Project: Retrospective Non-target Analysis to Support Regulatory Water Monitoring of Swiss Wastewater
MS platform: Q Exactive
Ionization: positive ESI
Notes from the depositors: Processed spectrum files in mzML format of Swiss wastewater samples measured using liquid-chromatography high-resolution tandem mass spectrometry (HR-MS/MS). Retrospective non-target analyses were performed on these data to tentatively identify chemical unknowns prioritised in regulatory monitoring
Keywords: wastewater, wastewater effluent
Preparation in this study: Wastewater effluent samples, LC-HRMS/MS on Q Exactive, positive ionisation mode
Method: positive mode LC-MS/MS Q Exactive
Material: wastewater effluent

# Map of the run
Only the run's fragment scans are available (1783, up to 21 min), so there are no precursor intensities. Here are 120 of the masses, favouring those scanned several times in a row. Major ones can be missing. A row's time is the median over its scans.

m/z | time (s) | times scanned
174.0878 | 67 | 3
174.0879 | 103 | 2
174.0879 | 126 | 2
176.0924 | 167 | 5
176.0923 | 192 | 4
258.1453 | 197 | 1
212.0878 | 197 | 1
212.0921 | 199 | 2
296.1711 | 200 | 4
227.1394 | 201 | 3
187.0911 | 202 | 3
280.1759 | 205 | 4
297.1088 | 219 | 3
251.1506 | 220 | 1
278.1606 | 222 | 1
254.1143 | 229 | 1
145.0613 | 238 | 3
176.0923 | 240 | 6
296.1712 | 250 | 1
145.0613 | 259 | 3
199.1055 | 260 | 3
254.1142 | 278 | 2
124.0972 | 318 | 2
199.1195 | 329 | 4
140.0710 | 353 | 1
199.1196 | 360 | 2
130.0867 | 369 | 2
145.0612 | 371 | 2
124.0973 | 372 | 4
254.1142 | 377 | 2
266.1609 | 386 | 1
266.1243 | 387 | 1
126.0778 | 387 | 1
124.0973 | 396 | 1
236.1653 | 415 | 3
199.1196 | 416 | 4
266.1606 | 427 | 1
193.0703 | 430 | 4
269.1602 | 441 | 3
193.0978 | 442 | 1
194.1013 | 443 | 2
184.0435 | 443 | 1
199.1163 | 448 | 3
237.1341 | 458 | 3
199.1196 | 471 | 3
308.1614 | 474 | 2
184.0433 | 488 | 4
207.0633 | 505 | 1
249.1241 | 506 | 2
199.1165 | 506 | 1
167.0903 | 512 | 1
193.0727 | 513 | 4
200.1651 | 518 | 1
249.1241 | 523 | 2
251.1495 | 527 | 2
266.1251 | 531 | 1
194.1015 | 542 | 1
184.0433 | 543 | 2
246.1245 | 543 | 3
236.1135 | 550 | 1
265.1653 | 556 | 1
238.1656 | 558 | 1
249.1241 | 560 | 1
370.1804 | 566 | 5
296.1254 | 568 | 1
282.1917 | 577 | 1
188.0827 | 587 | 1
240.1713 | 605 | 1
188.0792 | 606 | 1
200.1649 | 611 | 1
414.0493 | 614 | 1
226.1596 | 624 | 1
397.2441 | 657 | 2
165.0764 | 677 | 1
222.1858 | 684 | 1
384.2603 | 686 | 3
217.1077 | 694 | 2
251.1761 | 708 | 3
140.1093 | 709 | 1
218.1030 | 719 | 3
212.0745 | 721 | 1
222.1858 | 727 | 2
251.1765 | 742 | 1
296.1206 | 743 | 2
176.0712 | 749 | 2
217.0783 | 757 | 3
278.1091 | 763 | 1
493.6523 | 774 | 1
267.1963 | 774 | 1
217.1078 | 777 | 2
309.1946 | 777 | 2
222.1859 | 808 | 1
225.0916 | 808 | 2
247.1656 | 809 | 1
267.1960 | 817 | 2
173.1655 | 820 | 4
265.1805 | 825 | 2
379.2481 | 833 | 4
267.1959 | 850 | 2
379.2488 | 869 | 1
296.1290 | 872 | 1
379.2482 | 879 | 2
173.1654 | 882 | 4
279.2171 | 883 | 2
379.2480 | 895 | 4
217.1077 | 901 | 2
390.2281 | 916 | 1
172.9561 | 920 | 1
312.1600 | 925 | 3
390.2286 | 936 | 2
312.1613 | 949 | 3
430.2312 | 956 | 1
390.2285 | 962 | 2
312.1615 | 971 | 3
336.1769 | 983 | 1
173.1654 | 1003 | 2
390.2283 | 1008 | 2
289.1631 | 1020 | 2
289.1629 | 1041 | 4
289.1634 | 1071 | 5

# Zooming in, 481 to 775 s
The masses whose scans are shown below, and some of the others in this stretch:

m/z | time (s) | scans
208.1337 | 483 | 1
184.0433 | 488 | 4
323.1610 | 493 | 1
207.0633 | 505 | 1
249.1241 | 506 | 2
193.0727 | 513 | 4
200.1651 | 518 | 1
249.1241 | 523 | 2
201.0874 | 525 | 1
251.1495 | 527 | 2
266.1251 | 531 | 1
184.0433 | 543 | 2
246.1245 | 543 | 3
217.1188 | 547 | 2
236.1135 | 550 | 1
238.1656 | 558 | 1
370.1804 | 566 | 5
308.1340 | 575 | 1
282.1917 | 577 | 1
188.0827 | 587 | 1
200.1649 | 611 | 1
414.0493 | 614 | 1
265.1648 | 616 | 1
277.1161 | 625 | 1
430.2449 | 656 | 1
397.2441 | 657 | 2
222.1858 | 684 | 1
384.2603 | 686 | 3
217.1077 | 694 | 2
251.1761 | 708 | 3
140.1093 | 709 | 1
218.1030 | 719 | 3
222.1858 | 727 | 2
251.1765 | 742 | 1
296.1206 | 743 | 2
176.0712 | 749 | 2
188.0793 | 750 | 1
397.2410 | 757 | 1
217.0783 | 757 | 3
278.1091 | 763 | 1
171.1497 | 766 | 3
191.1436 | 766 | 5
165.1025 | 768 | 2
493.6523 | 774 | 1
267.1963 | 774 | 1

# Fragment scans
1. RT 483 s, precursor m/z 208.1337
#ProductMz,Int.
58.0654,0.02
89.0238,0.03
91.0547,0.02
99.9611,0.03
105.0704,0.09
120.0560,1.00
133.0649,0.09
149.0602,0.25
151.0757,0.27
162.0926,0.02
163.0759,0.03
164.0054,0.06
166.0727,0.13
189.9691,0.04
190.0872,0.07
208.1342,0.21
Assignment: Ion formula C12H18NO2+; adduct and structure open. This scan alone may not settle the call.

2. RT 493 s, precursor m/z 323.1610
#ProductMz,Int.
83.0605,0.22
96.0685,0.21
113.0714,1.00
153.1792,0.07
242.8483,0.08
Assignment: Tentative formulas, best first: C16H23N2O5+ 0.67. Top candidate: [M+H]+ of C16H22N2O5. If C16H23N2O5+: fragments: 113.0714 C5H9N2O+, 83.0605 C4H7N2+.

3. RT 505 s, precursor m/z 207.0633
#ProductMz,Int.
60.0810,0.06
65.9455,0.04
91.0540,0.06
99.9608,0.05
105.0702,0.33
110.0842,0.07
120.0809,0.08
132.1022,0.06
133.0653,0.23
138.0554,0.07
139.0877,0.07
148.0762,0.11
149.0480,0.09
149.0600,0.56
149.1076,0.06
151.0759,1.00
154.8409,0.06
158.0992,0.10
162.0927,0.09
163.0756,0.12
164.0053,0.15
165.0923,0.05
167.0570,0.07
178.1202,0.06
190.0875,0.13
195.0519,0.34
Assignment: Small ions: 151.0759 C9H11O2+, 138.0554 C7H8NO2+, 105.0702 C8H9+, 91.0540 C7H7+, 60.0810 C3H10N+.

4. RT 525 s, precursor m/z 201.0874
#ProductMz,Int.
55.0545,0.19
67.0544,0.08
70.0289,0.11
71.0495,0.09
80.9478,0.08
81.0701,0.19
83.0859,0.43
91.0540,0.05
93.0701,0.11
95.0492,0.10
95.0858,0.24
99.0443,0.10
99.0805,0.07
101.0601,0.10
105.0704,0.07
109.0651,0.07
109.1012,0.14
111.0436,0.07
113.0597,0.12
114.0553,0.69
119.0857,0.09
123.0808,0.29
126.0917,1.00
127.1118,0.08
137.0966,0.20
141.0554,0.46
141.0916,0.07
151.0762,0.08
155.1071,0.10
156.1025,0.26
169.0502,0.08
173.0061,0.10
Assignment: Ion C8H13N2O4+, likely [M+H]+ of C8H12N2O4; structure open.

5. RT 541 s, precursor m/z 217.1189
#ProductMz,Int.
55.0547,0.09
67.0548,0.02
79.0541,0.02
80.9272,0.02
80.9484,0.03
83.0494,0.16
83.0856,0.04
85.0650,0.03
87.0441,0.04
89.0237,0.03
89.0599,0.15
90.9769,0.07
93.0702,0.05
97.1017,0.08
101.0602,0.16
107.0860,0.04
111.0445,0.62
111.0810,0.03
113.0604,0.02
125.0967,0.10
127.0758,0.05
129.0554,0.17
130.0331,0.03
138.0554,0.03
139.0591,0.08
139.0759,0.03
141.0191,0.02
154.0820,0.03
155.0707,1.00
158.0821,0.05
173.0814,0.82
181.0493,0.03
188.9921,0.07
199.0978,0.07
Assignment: Small ions: 173.0814 C8H13O4+, 155.0707 C8H11O3+, 129.0554 C6H9O3+, 111.0445 C6H7O2+, 83.0494 C5H7O+.

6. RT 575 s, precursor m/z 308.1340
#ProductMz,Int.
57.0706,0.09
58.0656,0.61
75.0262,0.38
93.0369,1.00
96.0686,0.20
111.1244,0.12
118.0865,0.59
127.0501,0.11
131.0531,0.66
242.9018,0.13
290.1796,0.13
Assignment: Small ions: 118.0865 C5H12NO2+, 58.0656 C3H8N+.

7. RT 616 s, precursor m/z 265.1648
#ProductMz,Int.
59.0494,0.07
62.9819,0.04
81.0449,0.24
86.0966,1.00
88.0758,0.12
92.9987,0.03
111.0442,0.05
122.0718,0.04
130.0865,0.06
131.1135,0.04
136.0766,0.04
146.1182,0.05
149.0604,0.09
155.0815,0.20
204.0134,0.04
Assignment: Small ions: 130.0865 C6H12NO2+, 88.0758 C4H10NO+, 86.0966 C5H12N+, 81.0449 C4H5N2+, 59.0494 C3H7O+. Commonly read as 86.0966 (leucine or isoleucine immonium), though other structures fit.

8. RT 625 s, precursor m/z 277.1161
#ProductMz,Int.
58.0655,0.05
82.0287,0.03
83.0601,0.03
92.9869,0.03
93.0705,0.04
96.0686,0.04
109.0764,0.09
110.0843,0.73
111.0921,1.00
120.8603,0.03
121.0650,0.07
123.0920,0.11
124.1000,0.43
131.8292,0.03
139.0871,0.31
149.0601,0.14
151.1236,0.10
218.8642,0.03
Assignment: Small ions: 151.1236 C9H15N2+, 139.0871 C7H11N2O+, 123.0920 C7H11N2+, 111.0921 C6H11N2+, 109.0764 C6H9N2+.

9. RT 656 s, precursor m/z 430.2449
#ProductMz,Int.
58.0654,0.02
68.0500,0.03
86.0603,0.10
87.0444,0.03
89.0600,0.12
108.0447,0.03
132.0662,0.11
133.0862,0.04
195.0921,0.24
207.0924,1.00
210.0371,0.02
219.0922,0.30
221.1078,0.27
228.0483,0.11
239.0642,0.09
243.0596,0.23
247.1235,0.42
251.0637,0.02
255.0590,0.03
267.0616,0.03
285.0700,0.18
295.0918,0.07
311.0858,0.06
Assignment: Small ions: 132.0662 C5H10NO3+, 89.0600 C4H9O2+, 86.0603 C4H8NO+.

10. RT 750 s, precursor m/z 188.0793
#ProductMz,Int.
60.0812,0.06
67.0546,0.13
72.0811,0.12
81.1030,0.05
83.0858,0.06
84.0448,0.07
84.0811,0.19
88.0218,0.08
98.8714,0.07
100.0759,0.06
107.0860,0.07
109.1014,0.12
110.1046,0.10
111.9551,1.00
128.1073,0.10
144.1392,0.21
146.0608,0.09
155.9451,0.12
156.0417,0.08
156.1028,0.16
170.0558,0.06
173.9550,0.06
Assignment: Small ions: 109.1014 C8H13+, 84.0811 C5H10N+, 84.0448 C4H6NO+, 72.0811 C4H10N+, 67.0546 C5H7+. Commonly read as 84.0811 (lysine or pipecolate immonium), though other structures fit.

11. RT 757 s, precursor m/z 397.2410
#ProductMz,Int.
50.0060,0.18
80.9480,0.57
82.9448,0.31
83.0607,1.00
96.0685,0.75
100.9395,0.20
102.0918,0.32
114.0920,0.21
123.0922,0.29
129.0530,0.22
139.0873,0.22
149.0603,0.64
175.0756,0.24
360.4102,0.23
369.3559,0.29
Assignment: Small ions: 139.0873 C7H11N2O+, 123.0922 C7H11N2+, 114.0920 C6H12NO+, 102.0918 C5H12NO+, 83.0607 C4H7N2+.

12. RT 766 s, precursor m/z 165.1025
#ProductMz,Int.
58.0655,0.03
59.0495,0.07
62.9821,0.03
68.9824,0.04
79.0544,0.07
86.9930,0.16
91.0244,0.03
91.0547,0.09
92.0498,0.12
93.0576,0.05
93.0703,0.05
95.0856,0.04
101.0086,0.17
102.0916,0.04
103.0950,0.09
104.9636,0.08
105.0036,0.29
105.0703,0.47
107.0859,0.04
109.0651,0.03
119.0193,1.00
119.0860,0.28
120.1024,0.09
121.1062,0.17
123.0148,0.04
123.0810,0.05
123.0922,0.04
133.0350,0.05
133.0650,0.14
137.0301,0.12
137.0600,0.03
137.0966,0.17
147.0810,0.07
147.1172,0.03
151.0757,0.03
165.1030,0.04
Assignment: Ion formula C9H13N2O+; adduct and structure open. This scan alone may not settle the call.

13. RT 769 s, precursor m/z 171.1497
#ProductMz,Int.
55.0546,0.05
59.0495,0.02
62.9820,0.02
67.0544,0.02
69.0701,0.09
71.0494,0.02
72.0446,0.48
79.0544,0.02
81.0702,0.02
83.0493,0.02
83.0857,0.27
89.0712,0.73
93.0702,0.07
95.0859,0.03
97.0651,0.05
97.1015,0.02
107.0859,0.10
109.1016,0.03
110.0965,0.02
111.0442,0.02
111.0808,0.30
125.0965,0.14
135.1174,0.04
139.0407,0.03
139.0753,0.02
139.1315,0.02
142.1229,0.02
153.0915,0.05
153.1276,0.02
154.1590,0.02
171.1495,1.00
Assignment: [M+H]+ of C9H18N2O; best candidate, uncertain: 3-Cyclohexyl-1,1-dimethylurea, CN(C)C(=O)NC1CCCCC1.
Chance of each structure for C9H18N2O [M+H]+: 3-Cyclohexyl-1,1-dimethylurea, CN(C)C(=O)NC1CCCCC1 0.60; other 0.40

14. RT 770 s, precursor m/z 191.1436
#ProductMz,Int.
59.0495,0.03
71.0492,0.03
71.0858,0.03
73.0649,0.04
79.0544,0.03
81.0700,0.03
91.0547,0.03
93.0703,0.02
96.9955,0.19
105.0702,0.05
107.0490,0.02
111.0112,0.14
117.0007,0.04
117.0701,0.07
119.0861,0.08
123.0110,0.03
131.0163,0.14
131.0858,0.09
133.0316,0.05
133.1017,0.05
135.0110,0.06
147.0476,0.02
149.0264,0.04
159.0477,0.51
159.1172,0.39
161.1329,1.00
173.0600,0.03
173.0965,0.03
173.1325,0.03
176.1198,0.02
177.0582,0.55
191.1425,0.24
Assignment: Best ion formula, uncertain: C13H19O+.

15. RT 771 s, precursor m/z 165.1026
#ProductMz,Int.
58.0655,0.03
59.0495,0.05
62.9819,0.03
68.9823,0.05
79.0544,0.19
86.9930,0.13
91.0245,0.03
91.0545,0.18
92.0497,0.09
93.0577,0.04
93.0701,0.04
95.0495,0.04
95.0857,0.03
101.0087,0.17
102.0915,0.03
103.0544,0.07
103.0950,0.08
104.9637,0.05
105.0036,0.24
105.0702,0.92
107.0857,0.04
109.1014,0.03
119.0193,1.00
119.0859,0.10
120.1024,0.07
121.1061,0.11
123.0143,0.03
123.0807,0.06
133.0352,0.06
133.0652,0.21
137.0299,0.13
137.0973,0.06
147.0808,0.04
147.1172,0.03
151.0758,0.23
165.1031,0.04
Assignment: Ion formula C9H13N2O+; adduct and structure open. This scan alone may not settle the call.

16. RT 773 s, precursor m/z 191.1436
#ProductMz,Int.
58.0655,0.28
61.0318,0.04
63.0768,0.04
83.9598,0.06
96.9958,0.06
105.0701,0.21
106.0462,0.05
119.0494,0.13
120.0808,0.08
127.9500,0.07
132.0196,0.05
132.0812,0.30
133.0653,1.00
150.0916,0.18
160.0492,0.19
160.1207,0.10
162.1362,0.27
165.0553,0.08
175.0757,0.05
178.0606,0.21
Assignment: Best ion formula, uncertain: C13H19O+. The call may need more than this one scan. Some main peaks are unassigned, so the spectrum may be mixed.

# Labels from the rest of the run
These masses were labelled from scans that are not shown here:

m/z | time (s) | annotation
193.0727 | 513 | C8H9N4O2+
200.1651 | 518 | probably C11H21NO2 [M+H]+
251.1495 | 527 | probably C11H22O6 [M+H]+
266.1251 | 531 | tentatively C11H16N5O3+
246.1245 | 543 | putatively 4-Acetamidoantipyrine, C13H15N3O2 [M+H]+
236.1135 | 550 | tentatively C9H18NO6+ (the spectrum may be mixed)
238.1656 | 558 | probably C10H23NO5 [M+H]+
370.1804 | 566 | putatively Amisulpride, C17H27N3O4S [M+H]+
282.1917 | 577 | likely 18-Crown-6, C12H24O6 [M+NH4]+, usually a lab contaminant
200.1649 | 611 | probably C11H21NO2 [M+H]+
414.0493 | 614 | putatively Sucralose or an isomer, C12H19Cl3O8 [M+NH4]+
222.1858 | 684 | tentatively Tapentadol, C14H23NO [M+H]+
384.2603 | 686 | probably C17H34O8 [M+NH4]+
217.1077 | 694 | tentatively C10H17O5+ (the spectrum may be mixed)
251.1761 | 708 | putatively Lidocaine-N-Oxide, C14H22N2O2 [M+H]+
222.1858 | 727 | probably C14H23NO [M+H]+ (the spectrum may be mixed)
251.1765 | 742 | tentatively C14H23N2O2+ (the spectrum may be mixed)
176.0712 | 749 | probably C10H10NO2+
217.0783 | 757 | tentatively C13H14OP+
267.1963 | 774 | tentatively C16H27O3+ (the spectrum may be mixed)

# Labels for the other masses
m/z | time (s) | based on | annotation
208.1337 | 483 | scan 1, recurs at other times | probably C12H18NO2+ (perhaps background, or a peak's tail)
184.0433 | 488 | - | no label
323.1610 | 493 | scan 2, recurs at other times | no label (perhaps background, or a peak's tail)
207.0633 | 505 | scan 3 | no label
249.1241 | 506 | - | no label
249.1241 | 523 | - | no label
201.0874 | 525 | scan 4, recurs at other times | probably C8H12N2O4 [M+H]+ (perhaps background, or a peak's tail)
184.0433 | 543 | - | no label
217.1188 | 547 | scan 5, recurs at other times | no label (perhaps background, or a peak's tail)
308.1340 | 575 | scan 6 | no label
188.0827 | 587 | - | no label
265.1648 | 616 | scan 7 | no label
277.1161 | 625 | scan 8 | no label
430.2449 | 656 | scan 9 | no label
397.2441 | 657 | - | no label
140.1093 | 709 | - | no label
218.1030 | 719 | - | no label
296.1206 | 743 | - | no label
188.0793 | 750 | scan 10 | no label
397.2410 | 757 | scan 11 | no label
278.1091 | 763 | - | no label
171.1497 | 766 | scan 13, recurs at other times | tentatively 3-Cyclohexyl-1,1-dimethylurea, C9H18N2O [M+H]+ (perhaps background, or a peak's tail)
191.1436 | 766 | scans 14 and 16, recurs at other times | tentatively C13H19O+ (perhaps background, or a peak's tail)
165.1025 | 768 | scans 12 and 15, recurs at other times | probably C9H13N2O+ (perhaps background, or a peak's tail)
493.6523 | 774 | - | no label